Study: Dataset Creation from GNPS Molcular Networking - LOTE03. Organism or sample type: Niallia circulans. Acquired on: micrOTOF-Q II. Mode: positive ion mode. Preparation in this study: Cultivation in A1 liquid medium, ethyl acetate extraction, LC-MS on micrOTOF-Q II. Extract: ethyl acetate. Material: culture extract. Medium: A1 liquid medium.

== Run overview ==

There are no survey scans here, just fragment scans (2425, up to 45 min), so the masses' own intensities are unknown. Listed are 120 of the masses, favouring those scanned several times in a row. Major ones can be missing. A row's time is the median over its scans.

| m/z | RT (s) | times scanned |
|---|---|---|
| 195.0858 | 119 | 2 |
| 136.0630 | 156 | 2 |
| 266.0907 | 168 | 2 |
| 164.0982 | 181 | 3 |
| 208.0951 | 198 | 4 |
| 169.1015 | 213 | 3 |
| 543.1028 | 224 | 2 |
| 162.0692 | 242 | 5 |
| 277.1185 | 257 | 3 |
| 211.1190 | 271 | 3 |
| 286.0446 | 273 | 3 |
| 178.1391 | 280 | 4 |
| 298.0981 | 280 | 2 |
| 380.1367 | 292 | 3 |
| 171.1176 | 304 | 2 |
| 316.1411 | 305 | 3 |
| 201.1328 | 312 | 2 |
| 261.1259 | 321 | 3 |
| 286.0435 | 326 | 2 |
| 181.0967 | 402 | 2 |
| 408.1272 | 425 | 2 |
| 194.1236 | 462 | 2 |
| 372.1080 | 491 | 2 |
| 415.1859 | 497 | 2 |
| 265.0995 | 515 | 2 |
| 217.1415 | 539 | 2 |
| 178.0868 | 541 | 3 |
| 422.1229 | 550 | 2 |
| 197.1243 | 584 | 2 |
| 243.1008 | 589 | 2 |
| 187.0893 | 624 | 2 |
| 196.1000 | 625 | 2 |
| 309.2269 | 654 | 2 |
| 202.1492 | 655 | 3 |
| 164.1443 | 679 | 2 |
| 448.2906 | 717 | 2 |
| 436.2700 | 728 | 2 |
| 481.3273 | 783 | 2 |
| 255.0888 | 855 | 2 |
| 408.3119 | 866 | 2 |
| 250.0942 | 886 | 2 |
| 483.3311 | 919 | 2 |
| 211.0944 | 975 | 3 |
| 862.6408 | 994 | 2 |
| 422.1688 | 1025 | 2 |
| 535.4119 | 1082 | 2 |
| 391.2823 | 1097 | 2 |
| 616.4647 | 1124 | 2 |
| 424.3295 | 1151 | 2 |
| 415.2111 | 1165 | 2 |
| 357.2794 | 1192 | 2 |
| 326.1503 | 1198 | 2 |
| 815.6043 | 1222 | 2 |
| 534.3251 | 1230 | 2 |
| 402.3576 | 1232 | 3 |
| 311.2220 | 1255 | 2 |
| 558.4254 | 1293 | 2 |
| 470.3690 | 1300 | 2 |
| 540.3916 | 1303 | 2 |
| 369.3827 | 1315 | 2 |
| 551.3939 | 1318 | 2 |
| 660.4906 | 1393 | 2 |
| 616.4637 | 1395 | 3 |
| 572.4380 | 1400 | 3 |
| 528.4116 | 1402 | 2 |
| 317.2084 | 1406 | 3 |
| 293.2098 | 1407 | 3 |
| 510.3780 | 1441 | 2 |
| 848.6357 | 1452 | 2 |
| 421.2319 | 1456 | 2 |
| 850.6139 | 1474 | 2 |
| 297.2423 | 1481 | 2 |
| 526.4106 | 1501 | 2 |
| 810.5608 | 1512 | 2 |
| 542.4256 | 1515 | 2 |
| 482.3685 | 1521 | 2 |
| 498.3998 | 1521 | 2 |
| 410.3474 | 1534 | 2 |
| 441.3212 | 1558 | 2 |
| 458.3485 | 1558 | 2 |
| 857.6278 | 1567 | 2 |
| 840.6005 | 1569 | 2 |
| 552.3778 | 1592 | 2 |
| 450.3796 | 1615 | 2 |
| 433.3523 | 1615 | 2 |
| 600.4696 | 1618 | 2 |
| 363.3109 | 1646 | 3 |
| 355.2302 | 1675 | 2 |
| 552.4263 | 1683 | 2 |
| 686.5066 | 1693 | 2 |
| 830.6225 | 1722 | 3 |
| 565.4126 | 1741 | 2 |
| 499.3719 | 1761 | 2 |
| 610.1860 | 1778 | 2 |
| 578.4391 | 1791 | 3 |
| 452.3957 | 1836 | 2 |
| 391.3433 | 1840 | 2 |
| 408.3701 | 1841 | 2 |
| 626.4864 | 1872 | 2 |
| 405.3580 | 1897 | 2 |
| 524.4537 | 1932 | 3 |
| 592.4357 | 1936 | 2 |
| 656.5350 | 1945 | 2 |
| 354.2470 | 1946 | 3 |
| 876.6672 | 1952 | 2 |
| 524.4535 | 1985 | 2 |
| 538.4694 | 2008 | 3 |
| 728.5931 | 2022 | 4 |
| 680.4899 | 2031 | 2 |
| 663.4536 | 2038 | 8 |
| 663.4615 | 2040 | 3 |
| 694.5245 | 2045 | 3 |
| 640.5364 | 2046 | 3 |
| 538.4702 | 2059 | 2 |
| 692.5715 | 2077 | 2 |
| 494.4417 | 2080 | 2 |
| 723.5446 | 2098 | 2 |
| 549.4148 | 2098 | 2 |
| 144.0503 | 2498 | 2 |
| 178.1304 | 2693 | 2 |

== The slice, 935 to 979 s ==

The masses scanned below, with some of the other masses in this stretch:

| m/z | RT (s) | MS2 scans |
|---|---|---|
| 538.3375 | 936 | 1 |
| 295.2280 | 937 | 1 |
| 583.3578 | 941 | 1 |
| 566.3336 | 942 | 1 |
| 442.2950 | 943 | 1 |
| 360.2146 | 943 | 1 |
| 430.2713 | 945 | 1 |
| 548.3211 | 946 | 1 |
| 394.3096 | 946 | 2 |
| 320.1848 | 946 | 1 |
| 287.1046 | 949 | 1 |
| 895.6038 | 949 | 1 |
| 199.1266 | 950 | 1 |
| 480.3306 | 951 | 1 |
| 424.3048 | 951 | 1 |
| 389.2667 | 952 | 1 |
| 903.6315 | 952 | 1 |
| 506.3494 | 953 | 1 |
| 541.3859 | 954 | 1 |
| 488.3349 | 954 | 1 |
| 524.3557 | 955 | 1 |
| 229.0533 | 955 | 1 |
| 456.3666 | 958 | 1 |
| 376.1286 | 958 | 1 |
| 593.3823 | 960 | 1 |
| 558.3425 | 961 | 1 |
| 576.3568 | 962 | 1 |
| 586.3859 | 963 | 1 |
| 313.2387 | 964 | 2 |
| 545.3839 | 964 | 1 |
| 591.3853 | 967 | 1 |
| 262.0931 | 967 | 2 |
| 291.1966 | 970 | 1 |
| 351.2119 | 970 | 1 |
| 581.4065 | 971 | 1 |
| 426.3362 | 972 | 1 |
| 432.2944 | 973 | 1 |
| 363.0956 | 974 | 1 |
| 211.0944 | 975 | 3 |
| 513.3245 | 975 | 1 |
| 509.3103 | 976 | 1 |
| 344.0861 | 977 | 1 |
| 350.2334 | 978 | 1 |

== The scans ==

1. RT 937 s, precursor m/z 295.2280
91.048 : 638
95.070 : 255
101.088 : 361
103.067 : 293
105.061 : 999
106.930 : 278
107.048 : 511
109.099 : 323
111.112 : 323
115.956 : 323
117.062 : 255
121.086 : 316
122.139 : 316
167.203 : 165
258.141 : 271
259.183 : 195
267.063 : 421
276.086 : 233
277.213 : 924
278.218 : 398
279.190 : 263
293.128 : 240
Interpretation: Tentative composition C18H31O3+. Much of the strong signal is not assigned to this ion.

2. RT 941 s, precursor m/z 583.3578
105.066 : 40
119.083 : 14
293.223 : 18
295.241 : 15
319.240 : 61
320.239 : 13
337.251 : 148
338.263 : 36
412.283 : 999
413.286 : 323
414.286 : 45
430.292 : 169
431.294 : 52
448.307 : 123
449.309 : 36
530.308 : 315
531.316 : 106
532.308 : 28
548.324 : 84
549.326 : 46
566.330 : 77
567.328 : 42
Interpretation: Likely formula C30H47NO9 ([M+NH4]+, ion C30H51N2O9+).
Structure candidates for C30H47NO9 [M+NH4]+, most likely first:
  43% CC(CCC(=O)NCC(=O)O)C1CCC2C3C(O)CC4CC(OC(=O)CCC(=O)O)CCC4(C)C3CC(O)C12C
  3% CC(CCC(=O)NCC(=O)O)C1CCC2C3C(O)CC4CC(O)CCC4(C)C3CC(OC(=O)CCC(=O)O)C12C (in silico)
  54% other
Assigned peaks:
  337.251: C19H33N2O3+
  448.307: C26H42NO5+
  530.308: C30H44NO7+ loss of 2 H2O + NH3
  548.324: C30H46NO8+ loss of H2O + NH3
  566.330: C30H48NO9+ loss of NH3
  567.328: C29H47N2O9+ loss of CH4

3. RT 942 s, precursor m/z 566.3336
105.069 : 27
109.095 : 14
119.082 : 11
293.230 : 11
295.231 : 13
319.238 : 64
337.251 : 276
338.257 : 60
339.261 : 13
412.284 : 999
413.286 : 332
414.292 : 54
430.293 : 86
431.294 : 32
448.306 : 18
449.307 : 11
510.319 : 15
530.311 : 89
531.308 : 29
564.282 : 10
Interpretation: Elutes with scan 2, and the two masses fit one molecule, C30H47NO9, as [M+NH4]+ there and [M+H]+ here. So this ion is probably C30H48NO9+.
Structure candidates for C30H47NO9 [M+H]+, most likely first:
  47% CC(CCC(=O)NCC(=O)O)C1CCC2C3C(O)CC4CC(OC(=O)CCC(=O)O)CCC4(C)C3CC(O)C12C
  53% other
Assigned peaks:
  337.251: C24H33O+
  412.284: C26H38NO3+
  530.311: C30H44NO7+ loss of 2 H2O

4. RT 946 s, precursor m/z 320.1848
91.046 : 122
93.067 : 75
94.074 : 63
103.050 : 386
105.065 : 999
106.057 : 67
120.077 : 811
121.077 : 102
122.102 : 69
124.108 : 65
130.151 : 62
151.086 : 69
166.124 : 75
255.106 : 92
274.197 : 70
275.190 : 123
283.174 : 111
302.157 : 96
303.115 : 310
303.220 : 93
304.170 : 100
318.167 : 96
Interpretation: Tentative composition C18H26NO4+. This scan alone may not settle the call. Much of the strong signal is not assigned to this ion.

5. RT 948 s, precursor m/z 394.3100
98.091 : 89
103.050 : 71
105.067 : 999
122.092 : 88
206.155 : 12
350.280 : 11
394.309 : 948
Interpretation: Ranked ion formulas (unconfirmed): C22H40N3O3+ 0.09. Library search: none.

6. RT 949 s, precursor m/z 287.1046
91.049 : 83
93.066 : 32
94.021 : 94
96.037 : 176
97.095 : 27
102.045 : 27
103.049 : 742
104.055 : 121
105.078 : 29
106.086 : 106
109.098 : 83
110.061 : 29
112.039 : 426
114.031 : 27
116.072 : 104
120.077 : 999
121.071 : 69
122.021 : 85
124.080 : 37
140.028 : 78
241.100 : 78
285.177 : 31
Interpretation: Tentative composition C15H15N2O4+.

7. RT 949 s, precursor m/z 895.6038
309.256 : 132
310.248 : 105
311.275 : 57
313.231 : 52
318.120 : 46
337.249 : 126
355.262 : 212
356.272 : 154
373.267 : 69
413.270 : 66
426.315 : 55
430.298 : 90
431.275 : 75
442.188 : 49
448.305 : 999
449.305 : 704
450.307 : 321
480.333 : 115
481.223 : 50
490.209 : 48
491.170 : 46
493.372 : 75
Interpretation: Tentative composition C52H83N2O10+.
Assigned peaks:
  311.275: C23H35+
  318.120: C13H20NO8+
  337.249: C19H33N2O3+
  413.270: C26H37O4+
  426.315: C31H40N+
  442.188: C24H28NO7+
  448.305: C26H42NO5+
  480.333: C27H46NO6+
  481.223: C28H33O7+
  490.209: C25H32NO9+
  493.372: C26H53O8+

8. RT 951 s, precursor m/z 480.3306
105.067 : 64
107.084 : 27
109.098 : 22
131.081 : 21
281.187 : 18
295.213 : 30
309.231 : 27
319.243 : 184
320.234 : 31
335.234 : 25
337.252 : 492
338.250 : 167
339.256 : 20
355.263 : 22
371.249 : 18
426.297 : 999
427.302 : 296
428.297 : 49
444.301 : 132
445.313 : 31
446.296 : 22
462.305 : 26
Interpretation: The ion is C27H46NO6+.
Assigned peaks:
  319.243: C24H31+
  337.252: C24H33O+

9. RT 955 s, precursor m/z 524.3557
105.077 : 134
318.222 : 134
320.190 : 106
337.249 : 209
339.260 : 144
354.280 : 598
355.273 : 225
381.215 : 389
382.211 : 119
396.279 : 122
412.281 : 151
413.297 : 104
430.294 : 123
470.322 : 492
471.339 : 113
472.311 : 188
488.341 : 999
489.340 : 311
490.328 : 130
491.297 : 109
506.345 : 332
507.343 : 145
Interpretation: Precursor loses H2O to 506.345, 3 H2O to 470.322. No formula scored well. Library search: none.

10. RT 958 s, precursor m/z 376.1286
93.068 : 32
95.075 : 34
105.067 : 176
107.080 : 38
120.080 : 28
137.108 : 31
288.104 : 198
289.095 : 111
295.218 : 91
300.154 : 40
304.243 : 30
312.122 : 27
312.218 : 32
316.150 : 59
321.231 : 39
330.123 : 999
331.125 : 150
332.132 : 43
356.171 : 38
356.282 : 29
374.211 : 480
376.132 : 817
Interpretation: Likely formula C21H17N3O4 ([M+H]+, ion C21H18N3O4+). This scan alone may not settle the call.
Structure candidates for C21H17N3O4 [M+H]+, most likely first:
  15% O=C(NC(Cc1ccc(O)cc1)C(=O)O)c1cc2c(cn1)[nH]c1ccccc12
  9% O=C(NC(Cc1ccc(O)cc1)C(=O)O)c1nccc2c1[nH]c1ccccc12 (in silico)
  76% other
Assigned peaks:
  105.067: C3H9N2O2+
  288.104: C19H14NO2+ loss of C2H4N2O2
  330.123: C20H16N3O2+ loss of CH2O2
  376.132: precursor

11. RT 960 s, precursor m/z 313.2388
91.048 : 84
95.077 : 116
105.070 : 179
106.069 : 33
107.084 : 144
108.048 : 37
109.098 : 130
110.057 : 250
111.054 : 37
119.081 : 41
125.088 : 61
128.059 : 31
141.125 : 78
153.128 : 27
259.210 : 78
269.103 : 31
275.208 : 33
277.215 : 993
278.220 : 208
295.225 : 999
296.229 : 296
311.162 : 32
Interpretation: Likely formula C18H32O4 ([M+H]+, ion C18H33O4+).
Assigned peaks:
  105.070: C8H9+
  277.215: C18H29O2+ loss of 2 H2O
  295.225: C18H31O3+ loss of H2O

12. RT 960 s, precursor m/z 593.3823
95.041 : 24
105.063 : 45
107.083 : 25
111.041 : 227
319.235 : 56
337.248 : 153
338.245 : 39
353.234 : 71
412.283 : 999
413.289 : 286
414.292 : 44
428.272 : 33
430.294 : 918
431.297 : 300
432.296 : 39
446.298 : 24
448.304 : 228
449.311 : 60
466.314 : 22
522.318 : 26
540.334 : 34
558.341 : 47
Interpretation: Likely formula C32H49NO8 ([M+NH4]+, ion C32H53N2O8+). Likely class: Steroids and steroid derivatives.
Assigned peaks:
  337.248: C19H33N2O3+
  353.234: C20H33O5+
  448.304: C26H42NO5+
  449.311: C23H45O8+
  558.341: C32H48NO7+ loss of H2O + NH3

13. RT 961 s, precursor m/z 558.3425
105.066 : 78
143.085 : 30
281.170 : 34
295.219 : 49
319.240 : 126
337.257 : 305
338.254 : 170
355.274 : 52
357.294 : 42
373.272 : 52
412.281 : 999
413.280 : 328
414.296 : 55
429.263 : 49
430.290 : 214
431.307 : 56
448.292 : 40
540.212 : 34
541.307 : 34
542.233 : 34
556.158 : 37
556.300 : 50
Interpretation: Elutes with scan 12, and together they fit one molecule, C32H49NO8, as [M+NH4]+ there and [M+H-H2O]+ here. That would make the ion C32H48NO7+.
Assigned peaks:
  319.240: C24H31+
  337.257: C17H37O6+
  338.254: C16H36NO6+
  373.272: C24H37O3+
  429.263: C26H37O5+

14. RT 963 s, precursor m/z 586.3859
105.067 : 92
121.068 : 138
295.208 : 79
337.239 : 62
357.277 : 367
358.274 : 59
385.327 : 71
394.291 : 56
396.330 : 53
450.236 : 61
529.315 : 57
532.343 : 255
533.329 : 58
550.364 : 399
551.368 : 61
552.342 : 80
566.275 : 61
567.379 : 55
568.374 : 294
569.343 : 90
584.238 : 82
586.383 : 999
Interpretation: Precursor loses H2O to 568.374, 2 H2O to 550.364. Ranked ion formulas (unconfirmed): C33H52N3O6+ 0.59. If right, neutral C33H51N3O6, [M+H]+. Under C33H52N3O6+: fragment formulas: 568.374 C33H50N3O5+, 552.342 C32H46N3O5+, 550.364 C33H48N3O4+, 532.343 C29H46N3O6+, 396.330 C27H42NO+, 394.291 C18H40N3O6+, 358.274 C23H36NO2+, 337.239 C20H33O4+, 295.208 C21H27O+, 105.067 C3H9N2O2+. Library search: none.

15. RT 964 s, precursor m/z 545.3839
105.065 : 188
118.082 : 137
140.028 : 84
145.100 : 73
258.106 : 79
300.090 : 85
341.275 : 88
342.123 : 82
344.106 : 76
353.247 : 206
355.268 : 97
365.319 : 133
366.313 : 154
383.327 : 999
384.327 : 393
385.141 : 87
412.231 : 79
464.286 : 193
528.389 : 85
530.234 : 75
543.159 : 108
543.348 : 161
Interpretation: Tentative composition C33H53O6+.

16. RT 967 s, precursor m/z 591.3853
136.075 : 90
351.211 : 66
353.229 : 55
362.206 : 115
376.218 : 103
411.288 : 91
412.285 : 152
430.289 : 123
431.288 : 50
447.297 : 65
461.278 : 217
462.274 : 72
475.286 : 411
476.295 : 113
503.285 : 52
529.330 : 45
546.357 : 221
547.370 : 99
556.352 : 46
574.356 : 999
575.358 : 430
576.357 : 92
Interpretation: Precursor loses NH3 to 574.356. No formula scored well. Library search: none.

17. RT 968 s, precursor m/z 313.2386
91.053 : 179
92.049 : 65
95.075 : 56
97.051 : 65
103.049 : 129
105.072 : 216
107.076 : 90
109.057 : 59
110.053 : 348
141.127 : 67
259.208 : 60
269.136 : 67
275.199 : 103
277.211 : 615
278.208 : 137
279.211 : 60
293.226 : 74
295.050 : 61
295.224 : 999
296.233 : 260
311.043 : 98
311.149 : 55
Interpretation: Likely formula C18H32O4 ([M+H]+, ion C18H33O4+).

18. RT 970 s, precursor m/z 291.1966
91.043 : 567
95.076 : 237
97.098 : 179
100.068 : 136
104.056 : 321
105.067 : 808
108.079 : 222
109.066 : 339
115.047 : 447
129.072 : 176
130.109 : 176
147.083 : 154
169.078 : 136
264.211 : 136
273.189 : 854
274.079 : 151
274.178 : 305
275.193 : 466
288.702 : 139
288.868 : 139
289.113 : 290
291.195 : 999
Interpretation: Tentative composition C18H27O3+. Much of the strong signal is not assigned to this ion.

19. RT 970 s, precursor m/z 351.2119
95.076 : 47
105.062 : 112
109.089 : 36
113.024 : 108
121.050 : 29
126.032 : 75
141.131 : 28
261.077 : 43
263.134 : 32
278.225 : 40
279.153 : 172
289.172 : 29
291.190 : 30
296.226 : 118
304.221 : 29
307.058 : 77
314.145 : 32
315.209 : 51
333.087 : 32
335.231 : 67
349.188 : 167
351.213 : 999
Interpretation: Precursor loses C2H4O2 to 291.190. By mass alone: 113.024 C5H5O3+. No formula scored well. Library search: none.

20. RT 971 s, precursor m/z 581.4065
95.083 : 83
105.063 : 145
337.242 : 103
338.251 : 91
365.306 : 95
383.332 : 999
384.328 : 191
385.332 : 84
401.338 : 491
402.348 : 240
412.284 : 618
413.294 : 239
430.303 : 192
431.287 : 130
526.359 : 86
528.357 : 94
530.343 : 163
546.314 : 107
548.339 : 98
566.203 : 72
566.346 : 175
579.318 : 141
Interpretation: Tentative composition C33H57O8+.

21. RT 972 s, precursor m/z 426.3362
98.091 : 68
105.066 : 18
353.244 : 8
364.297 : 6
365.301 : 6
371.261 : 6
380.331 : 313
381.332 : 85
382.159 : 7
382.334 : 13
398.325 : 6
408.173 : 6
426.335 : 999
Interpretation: Precursor loses CH2O2 to 380.331. Ranked ion formulas (unconfirmed): C23H44N3O4+ 0.11. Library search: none.

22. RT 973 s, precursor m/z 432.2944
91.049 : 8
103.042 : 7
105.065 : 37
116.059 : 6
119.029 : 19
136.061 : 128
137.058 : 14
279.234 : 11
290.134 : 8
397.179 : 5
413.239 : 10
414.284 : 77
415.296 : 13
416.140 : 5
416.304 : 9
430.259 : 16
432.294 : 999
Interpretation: Precursor loses H2O to 414.284. By mass alone: 105.065 C3H9N2O2+. No formula scored well. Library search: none.

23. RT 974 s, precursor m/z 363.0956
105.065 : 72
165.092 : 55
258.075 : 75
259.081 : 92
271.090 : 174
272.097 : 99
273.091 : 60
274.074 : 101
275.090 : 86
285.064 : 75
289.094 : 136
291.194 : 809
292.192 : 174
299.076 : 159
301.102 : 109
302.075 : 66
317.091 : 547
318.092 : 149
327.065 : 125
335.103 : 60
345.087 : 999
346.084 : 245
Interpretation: Tentative composition C18H14F3N2O3+.

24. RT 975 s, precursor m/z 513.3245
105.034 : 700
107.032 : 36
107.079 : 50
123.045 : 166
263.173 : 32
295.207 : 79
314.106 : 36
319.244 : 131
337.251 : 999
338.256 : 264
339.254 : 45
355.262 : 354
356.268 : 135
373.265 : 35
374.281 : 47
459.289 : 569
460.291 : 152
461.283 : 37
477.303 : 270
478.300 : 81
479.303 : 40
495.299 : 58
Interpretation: Precursor loses 2 H2O to 477.303. By mass alone: 123.045 C7H7O2+. No formula scored well. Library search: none. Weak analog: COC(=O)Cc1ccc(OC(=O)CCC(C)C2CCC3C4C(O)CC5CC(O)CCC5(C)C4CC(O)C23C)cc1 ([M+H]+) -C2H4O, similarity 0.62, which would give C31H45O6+.

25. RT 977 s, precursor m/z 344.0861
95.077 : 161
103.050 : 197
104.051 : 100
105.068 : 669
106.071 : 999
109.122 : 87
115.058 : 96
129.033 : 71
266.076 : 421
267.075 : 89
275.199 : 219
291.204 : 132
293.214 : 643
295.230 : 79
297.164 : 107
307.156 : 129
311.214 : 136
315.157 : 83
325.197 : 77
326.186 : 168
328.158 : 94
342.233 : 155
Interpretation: By mass alone: 104.051 C7H6N+. No formula scored well. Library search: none.

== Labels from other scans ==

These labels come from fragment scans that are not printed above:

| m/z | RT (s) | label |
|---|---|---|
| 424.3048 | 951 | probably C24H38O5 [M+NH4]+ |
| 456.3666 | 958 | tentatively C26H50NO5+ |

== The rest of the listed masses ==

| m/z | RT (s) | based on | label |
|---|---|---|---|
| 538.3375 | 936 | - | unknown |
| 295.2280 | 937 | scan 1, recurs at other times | tentatively C18H31O3+ (the spectrum may be mixed) (perhaps background, or a peak's tail) |
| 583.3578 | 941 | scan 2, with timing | probably [M+NH4]+ of the molecule that gives 566.3336 (C30H47NO9) |
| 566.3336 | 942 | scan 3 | probably C30H47NO9 [M+H]+ |
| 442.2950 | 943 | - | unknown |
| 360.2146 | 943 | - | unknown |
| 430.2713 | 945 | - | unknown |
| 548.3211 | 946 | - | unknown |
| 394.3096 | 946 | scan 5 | unknown |
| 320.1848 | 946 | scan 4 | tentatively C18H26NO4+ (the spectrum may be mixed) |
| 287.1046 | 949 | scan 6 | tentatively C15H15N2O4+ |
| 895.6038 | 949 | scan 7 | tentatively C52H83N2O10+ |
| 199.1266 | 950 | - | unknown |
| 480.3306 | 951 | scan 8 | C27H46NO6+ |
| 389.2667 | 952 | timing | probably [M+H-H2O]+ of the molecule that gives 424.3048 (C24H38O5) |
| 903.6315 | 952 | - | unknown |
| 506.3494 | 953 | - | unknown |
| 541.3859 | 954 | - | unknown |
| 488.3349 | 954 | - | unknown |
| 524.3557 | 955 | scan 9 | unknown |
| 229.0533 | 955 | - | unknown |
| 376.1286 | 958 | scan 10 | probably C21H17N3O4 [M+H]+ |
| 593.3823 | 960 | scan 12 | probably C32H49NO8 [M+NH4]+ |
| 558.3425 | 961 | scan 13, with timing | probably [M+H-H2O]+ of the molecule that gives 593.3823 (C32H49NO8) |
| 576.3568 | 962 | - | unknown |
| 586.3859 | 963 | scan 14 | unknown |
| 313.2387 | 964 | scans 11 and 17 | probably C18H32O4 [M+H]+ |
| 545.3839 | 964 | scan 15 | tentatively C33H53O6+ |
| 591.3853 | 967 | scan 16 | unknown |
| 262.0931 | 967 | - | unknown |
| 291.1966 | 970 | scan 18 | tentatively C18H27O3+ (the spectrum may be mixed) |
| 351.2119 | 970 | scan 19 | unknown |
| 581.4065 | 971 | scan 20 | tentatively C33H57O8+ |
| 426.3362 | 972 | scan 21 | unknown |
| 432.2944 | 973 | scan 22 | unknown |
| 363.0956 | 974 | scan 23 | tentatively C18H14F3N2O3+ |
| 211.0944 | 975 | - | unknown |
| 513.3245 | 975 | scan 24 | unknown |
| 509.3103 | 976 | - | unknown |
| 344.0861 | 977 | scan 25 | unknown |
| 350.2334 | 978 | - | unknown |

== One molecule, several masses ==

- At 942 s, 2 masses probably come from one molecule, C30H47NO9: 566.3336 [M+H]+ and 583.3578 [M+NH4]+.
- At 951 s, 2 masses probably come from one molecule, C24H38O5: 424.3048 [M+NH4]+ and 389.2667 [M+H-H2O]+.
- At 960 s, 2 masses probably come from one molecule, C32H49NO8: 593.3823 [M+NH4]+ and 558.3425 [M+H-H2O]+.